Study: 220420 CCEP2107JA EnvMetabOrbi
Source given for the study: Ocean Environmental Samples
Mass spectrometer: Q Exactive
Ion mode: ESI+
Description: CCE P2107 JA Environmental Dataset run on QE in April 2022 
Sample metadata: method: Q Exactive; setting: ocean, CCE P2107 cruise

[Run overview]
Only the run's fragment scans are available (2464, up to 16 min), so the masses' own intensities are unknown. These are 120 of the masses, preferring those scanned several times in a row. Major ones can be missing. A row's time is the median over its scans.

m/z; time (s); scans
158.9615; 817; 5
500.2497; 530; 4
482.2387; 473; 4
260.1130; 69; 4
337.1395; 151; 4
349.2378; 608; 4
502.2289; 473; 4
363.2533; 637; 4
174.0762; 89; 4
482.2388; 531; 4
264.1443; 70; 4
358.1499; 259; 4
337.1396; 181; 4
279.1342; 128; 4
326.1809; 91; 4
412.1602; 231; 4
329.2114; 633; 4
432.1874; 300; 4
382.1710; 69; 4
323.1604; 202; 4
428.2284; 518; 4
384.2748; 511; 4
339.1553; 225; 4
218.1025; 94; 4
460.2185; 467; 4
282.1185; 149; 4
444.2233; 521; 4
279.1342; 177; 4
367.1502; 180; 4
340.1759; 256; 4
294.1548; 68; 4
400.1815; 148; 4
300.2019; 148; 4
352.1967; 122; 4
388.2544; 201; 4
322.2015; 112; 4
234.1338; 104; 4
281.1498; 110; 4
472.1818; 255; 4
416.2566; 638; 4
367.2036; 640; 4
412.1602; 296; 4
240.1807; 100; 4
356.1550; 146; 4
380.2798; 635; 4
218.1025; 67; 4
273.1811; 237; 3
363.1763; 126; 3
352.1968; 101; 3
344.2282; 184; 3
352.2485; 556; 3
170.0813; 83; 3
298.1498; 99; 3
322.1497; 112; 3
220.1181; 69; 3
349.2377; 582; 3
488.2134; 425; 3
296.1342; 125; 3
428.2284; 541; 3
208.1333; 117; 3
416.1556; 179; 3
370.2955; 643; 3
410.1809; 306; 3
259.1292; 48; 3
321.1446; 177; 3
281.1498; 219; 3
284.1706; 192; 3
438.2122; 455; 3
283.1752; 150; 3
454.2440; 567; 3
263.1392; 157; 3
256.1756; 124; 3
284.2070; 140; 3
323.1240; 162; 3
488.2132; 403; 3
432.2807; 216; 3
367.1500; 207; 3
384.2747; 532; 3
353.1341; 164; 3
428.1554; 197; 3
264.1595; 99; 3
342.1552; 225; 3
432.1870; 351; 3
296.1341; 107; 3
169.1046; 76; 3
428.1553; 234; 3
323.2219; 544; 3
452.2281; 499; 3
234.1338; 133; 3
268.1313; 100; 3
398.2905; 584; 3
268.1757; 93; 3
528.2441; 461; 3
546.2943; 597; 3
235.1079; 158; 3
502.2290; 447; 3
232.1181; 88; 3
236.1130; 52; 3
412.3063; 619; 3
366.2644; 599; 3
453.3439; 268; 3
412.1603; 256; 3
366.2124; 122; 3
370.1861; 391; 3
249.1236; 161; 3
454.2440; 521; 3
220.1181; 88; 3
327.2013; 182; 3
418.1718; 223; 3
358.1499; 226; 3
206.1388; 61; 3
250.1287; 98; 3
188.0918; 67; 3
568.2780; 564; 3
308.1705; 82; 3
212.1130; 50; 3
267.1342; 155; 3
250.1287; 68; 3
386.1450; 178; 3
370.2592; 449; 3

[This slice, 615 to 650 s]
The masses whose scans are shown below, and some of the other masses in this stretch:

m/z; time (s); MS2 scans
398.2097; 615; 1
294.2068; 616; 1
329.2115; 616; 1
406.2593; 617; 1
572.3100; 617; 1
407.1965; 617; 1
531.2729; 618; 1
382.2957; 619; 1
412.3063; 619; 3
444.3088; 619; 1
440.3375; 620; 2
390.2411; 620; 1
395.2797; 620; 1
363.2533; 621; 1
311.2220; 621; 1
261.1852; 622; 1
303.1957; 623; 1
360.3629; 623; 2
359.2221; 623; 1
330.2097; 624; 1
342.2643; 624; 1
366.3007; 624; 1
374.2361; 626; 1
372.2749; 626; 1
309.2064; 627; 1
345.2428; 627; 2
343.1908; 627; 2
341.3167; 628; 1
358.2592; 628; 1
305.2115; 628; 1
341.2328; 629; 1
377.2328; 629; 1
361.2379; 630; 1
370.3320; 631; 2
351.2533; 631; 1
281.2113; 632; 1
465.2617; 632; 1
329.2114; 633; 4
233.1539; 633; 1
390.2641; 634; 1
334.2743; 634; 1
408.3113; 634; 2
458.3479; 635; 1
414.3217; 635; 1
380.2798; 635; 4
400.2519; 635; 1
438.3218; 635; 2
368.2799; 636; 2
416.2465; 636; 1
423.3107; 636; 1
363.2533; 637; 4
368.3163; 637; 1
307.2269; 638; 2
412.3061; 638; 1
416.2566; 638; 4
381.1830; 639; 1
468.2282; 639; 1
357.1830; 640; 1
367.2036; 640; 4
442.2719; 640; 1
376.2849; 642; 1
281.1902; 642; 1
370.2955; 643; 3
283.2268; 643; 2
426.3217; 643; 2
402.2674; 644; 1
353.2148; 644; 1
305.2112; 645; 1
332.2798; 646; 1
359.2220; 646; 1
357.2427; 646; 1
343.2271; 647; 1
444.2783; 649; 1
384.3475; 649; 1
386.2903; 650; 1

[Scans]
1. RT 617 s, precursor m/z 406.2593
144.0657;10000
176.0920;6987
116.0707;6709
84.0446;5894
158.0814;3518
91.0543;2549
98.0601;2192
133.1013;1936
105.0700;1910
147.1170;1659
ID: Assigned ions: 176.0920 C7H14NO4+, 144.0657 C6H10NO3+, 116.0707 C5H10NO2+. The ion is C23H36NO5+. Likely class: Carboxylic acids and derivatives.

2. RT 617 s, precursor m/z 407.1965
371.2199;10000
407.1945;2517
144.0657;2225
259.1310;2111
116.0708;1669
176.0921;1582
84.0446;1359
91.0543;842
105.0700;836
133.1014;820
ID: Fragments: 371.2199 C21H32NaO4+, 259.1310 C14H20NaO3+, 133.1014 C10H13+, 105.0700 C8H9+, 91.0543 C7H7+. Likely formula C21H33ClO4 ([M+Na]+, ion C21H33ClNaO4+).
Chance of each structure for C21H33ClO4 [M+Na]+:
  O=C(O)CCCC=CCC1C(Cl)CC(O)C1C=CC(O)C1CCCCC1, p=22%
  COC(=O)CCCCCCC1C(Cl)CC(O)C1C#CC1(O)CCCCC1, p=9%
  none of these, p=69%

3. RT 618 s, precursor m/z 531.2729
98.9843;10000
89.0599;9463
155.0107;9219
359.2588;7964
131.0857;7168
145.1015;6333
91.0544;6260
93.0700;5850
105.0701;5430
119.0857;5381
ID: Tentatively the lipid LPG 20:5 (C26H43O9P, [M+H]+).

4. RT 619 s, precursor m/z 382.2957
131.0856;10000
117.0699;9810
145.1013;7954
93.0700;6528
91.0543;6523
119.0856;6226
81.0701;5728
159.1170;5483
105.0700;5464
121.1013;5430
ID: Assigned product ions: 145.1013 C11H13+, 131.0856 C10H11+, 117.0699 C9H9+, 93.0700 C7H9+. The ion is C22H40NO4+.

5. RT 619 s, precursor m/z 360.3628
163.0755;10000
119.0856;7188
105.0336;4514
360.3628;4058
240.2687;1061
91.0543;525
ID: Assigned ions: 240.2687 C16H34N+, 119.0856 C9H11+, 91.0543 C7H7+. Likely formula C25H46N ([M]+, ion C25H46N+). Much of the strong signal is not assigned to this ion.

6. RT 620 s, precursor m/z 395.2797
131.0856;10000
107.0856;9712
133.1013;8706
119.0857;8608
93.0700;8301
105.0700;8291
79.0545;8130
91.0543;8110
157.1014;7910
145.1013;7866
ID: Assigned ions: 131.0856 C10H11+, 107.0856 C8H11+. The ion is C23H39O5+.

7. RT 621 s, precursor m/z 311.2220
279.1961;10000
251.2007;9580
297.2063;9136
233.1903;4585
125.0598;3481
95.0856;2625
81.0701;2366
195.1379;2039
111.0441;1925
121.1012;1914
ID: Peaks explained: 279.1961 C17H27O3+, 251.2007 C16H27O2+. The ion is C18H31O4+.

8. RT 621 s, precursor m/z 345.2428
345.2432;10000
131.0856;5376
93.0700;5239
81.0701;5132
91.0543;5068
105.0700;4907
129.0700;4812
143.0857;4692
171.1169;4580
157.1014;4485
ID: Assigned product ions: 131.0856 C10H11+, 93.0700 C7H9+, 91.0543 C7H7+, 81.0701 C6H9+. The ion is C22H33O3+.

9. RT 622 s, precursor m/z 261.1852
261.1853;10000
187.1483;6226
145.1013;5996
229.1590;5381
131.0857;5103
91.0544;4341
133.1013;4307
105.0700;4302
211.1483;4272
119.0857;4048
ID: Fragment formulas: 229.1590 C16H21O+, 187.1483 C14H19+, 145.1013 C11H13+, 133.1013 C10H13+, 131.0857 C10H11+, 91.0544 C7H7+. The ion is C17H25O2+.

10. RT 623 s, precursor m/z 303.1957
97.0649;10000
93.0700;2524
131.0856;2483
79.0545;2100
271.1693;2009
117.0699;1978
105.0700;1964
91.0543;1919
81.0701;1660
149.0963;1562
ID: Assigned product ions: 97.0649 C6H9O+, 93.0700 C7H9+. Likely formula C19H26O3 ([M+H]+, ion C19H27O3+).

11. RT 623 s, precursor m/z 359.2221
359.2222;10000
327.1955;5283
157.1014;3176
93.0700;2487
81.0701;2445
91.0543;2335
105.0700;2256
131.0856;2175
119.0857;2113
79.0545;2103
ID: Fragments: 327.1955 C21H27O3+, 157.1014 C12H13+, 105.0700 C8H9+, 93.0700 C7H9+, 91.0543 C7H7+, 81.0701 C6H9+. Likely formula C22H30O4 ([M+H]+, ion C22H31O4+).
Chance of each structure for C22H30O4 [M+H]+:
  Canrenoic acid, CC12CCC(=O)C=C1C=CC1C2CCC2(C)C1CCC2(O)CCC(=O)O, p=16%
  none of these, p=84%

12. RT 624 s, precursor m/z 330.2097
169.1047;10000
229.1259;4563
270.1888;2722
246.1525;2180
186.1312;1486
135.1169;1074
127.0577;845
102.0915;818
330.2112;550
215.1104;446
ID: Fragments: 229.1259 C12H21O2S+, 169.1047 C10H17S+. Likely formula C17H31NO3S ([M+H]+, ion C17H32NO3S+). Likely class: Carboxylic acids and derivatives.

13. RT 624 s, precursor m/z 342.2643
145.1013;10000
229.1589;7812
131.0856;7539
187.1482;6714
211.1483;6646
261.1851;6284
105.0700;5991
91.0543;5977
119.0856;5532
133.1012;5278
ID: Peaks explained: 229.1589 C16H21O+, 145.1013 C11H13+. Ion formula probably C19H36NO4+.

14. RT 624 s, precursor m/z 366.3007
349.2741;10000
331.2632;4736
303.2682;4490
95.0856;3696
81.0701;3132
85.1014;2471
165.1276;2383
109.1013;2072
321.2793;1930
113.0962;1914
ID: Assigned product ions: 349.2741 C22H37O3+, 331.2632 C22H35O2+. The ion is C22H40NO3+.

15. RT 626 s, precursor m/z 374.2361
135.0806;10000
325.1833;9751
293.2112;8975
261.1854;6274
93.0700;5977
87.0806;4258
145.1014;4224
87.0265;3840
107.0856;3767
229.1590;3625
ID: Fragments: 325.1833 C18H29O3S+, 293.2112 C18H29O3+, 261.1854 C17H25O2+, 135.0806 C9H11O+, 93.0700 C7H9+, 87.0806 C5H11O+. Ion formula probably C19H36NO4S+.

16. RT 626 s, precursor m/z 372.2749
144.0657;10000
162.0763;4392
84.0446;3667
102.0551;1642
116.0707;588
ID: Assigned product ions: 162.0763 C6H12NO4+, 144.0657 C6H10NO3+. Likely formula C20H37NO5 ([M+H]+, ion C20H38NO5+). Likely class: Carboxylic acids and derivatives.
Chance of each structure for C20H37NO5 [M+H]+:
  5-methoxy-5-oxo-4-(tetradecanoylamino)pentanoic acid, CCCCCCCCCCCCCC(=O)NC(CCC(=O)O)C(=O)OC, p=18%
  none of these, p=82%

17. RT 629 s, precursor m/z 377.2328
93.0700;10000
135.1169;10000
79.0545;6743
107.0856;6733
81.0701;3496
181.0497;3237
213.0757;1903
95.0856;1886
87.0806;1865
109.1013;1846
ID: Fragments: 181.0497 C9H9O4+, 135.1169 C10H15+, 107.0856 C8H11+, 93.0700 C7H9+, 81.0701 C6H9+, 79.0545 C6H7+. The ion is C22H33O5+.

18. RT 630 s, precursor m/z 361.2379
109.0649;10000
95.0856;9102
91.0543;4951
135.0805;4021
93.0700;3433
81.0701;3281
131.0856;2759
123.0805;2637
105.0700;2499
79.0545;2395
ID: Fragment formulas: 109.0649 C7H9O+, 95.0856 C7H11+, 91.0543 C7H7+. Likely formula C22H32O4 ([M+H]+, ion C22H33O4+).

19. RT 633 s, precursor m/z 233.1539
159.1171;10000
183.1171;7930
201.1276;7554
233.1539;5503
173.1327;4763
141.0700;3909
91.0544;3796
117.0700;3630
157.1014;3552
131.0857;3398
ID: Assigned ions: 201.1276 C14H17O+, 183.1171 C14H15+, 173.1327 C13H17+, 159.1171 C12H15+. The ion is C15H21O2+.

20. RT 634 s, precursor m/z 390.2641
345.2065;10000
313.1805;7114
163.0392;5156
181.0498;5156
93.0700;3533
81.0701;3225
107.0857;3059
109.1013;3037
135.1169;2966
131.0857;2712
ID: Assigned product ions: 345.2065 C21H29O4+, 313.1805 C20H25O3+, 163.0392 C9H7O3+. Ion formula probably C23H36NO4+.

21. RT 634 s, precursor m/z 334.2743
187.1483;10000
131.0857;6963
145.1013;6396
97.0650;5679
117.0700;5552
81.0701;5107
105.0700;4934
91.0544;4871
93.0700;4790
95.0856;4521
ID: Likely formula C21H32O2 ([M+NH4]+, ion C21H36NO2+).

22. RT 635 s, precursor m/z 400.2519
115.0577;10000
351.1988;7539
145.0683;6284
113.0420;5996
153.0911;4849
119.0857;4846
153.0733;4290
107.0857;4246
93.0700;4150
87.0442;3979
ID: Assigned product ions: 351.1988 C20H31O3S+, 153.0911 C9H13O2+, 145.0683 C7H13OS+, 119.0857 C9H11+, 115.0577 C6H11S+, 113.0420 C6H9S+. Ion formula probably C21H38NO4S+.

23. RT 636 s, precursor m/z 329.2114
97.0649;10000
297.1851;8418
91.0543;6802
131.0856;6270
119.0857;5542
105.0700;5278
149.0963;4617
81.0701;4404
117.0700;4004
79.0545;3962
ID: Fragment formulas: 297.1851 C20H25O2+, 97.0649 C6H9O+, 91.0543 C7H7+. The ion is C21H29O3+.

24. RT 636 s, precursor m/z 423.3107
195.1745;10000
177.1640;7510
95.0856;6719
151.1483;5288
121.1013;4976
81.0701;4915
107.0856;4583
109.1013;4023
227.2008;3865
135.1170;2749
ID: Peaks explained: 195.1745 C13H23O+, 177.1640 C13H21+, 95.0856 C7H11+. The ion is C25H43O5+.

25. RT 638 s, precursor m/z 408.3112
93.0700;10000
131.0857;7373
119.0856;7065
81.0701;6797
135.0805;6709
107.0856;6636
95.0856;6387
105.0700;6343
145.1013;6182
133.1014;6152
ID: The ion is C24H42NO4+.

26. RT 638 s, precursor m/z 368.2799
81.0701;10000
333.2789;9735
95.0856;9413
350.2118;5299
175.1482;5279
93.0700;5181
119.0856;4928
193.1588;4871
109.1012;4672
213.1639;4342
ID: Peaks explained: 175.1482 C13H19+, 95.0856 C7H11+, 81.0701 C6H9+. The ion is C21H38NO4+.

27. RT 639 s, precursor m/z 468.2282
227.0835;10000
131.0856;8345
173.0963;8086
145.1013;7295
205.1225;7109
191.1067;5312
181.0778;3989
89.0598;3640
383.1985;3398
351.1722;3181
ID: Ranked ion formulas (unconfirmed): C20H40NO7P2+, score 0.52. If C20H40NO7P2+: assigned ions: 227.0835 C11H16O3P+, 173.0963 C12H13O+, 131.0856 C10H11+.

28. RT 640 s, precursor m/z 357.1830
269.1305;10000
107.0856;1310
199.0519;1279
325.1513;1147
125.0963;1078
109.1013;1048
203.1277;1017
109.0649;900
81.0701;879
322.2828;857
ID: Assigned ions: 269.1305 C16H22KO+, 199.0519 C11H12KO+, 125.0963 C8H13O+, 109.1013 C8H13+, 109.0649 C7H9O+, 107.0856 C8H11+. Ion formula probably C20H30KO3+.

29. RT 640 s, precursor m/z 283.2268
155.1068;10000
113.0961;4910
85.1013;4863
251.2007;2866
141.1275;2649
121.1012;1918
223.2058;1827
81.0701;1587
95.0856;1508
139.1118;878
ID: The ion is C17H31O3+.

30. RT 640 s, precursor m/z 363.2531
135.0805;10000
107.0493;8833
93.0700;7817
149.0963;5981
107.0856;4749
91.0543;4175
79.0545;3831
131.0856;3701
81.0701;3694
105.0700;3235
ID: Assigned ions: 135.0805 C9H11O+, 107.0493 C7H7O+. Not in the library, but it fragments like 7-hydroxy-1,4a-dimethyl-9-oxo-7-propan-2-yl-2,3,4,4b,5,6,10,10a-octahydrophenanthrene-1-carboxylic acid (CC(C)C1(O)C=C2C(=O)CC3C(C)(C(=O)O)CCCC3(C)C2CC1) offset by +28.0313 = +C2H4. Formula C22H34O4, [M+H]+. The link is tentative.

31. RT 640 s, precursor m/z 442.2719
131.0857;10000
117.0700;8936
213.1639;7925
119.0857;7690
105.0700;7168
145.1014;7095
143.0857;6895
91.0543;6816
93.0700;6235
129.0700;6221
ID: Ranked ion formulas (unconfirmed): C23H41NO5P+, score 0.70. If right, neutral C23H40NO5P, [M+H]+. If C23H41NO5P+: fragments: 213.1639 C16H21+, 131.0857 C10H11+, 119.0857 C9H11+, 117.0700 C9H9+.

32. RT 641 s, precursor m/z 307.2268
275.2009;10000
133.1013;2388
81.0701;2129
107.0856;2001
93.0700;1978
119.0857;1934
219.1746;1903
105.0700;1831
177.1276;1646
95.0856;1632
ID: Peaks explained: 275.2009 C18H27O2+, 133.1013 C10H13+. The ion is C19H31O3+.

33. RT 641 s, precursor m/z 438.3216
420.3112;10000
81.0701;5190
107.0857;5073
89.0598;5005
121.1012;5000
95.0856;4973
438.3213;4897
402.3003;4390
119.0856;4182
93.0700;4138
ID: Fragment formulas: 420.3112 C25H42NO4+, 107.0857 C8H11+, 81.0701 C6H9+. The ion is C25H44NO5+.

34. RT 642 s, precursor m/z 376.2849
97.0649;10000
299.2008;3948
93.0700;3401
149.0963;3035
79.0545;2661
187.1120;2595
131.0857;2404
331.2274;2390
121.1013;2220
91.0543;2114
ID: Peaks explained: 299.2008 C20H27O2+, 149.0963 C10H13O+, 97.0649 C6H9O+, 93.0700 C7H9+. The ion is C23H38NO3+.

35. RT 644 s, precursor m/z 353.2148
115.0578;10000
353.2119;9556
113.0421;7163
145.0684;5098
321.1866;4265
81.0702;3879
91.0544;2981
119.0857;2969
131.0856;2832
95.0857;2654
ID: Low-mass fragments fit 131.0856 C10H11+, 119.0857 C9H11+, 95.0857 C7H11+, 91.0544 C7H7+, 81.0702 C6H9+. Possible markers: 91.0544 (benzyl or tropylium). Ranked ion formulas (unconfirmed): C20H33O3S+, score 0.42. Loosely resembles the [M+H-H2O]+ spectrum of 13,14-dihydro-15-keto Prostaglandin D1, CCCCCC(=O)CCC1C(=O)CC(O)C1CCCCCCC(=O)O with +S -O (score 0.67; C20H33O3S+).

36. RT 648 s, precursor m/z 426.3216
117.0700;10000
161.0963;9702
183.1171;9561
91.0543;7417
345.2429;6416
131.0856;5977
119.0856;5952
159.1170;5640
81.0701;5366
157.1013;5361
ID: Fragments: 345.2429 C22H33O3+, 183.1171 C14H15+, 161.0963 C11H13O+, 131.0856 C10H11+, 117.0700 C9H9+, 91.0543 C7H7+. Likely formula C24H40O5 ([M+NH4]+, ion C24H44NO5+).

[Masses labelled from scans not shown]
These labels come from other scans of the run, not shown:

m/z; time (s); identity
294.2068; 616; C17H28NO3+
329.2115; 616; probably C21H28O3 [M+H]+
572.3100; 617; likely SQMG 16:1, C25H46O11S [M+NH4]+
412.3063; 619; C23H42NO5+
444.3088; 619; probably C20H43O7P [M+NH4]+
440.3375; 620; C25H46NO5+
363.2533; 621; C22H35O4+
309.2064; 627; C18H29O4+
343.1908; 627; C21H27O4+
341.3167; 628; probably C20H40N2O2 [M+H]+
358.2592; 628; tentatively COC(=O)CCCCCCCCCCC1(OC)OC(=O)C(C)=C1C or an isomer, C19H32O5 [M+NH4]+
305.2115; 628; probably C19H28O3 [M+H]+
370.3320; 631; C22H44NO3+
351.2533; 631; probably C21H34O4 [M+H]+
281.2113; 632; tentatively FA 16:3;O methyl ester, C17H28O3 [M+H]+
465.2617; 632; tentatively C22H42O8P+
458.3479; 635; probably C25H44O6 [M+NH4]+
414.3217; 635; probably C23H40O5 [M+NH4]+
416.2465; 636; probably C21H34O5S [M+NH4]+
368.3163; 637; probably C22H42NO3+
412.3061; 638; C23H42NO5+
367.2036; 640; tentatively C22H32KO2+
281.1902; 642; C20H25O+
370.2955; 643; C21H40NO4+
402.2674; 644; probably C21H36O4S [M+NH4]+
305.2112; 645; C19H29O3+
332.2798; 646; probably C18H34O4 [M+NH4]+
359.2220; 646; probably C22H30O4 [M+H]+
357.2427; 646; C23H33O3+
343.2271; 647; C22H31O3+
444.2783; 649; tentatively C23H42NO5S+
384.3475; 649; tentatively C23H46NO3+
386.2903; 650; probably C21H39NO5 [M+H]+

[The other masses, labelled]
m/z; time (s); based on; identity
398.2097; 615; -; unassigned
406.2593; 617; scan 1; C23H36NO5+
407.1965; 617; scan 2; probably C21H33ClO4 [M+Na]+
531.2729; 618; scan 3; tentatively LPG 20:5, C26H43O9P [M+H]+
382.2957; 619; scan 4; C22H40NO4+
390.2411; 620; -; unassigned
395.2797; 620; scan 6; C23H39O5+
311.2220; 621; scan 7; C18H31O4+
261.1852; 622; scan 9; C17H25O2+
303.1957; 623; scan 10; probably C19H26O3 [M+H]+
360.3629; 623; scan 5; probably C25H46N [M]+ (the spectrum may be mixed)
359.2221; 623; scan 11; probably C22H30O4 [M+H]+
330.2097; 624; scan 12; probably C17H31NO3S [M+H]+
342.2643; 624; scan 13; tentatively C19H36NO4+
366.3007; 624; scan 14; C22H40NO3+
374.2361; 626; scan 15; tentatively C19H36NO4S+
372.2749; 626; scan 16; probably C20H37NO5 [M+H]+
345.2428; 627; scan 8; C22H33O3+
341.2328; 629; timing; probably [M+H]+ of the molecule that gives 358.2592 (tentatively COC(=O)CCCCCCCCCCC1(OC)OC(=O)C(C)=C1C or an isomer)
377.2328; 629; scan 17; C22H33O5+
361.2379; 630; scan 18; probably C22H32O4 [M+H]+
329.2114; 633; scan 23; C21H29O3+
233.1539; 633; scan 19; C15H21O2+
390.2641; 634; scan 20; tentatively C23H36NO4+
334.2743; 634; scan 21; probably C21H32O2 [M+NH4]+
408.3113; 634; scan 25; C24H42NO4+
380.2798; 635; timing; probably [M+NH4]+ of the molecule that gives 363.2533 (C22H34O4)
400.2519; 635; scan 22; tentatively C21H38NO4S+
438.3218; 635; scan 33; C25H44NO5+
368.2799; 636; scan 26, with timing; probably [M+NH4]+ of the molecule that gives 351.2533 (C21H34O4)
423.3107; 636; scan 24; C25H43O5+
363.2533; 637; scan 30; probably C22H34O4 [M+H]+
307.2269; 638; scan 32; C19H31O3+
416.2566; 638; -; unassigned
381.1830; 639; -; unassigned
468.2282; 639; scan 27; unassigned
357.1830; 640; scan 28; tentatively C20H30KO3+
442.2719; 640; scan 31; unassigned
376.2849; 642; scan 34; C23H38NO3+
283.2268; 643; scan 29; C17H31O3+
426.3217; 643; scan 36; probably C24H40O5 [M+NH4]+
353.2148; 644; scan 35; unassigned

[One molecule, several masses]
- At 628 s, 2 masses probably come from one molecule, tentatively COC(=O)CCCCCCCCCCC1(OC)OC(=O)C(C)=C1C or an isomer (C19H32O5): 358.2592 [M+NH4]+ and 341.2328 [M+H]+.
- At 631 s, 2 masses probably come from one molecule, C21H34O4: 351.2533 [M+H]+ and 368.2799 [M+NH4]+.
- At 637 s, 2 masses probably come from one molecule, C22H34O4: 363.2533 [M+H]+ and 380.2798 [M+NH4]+.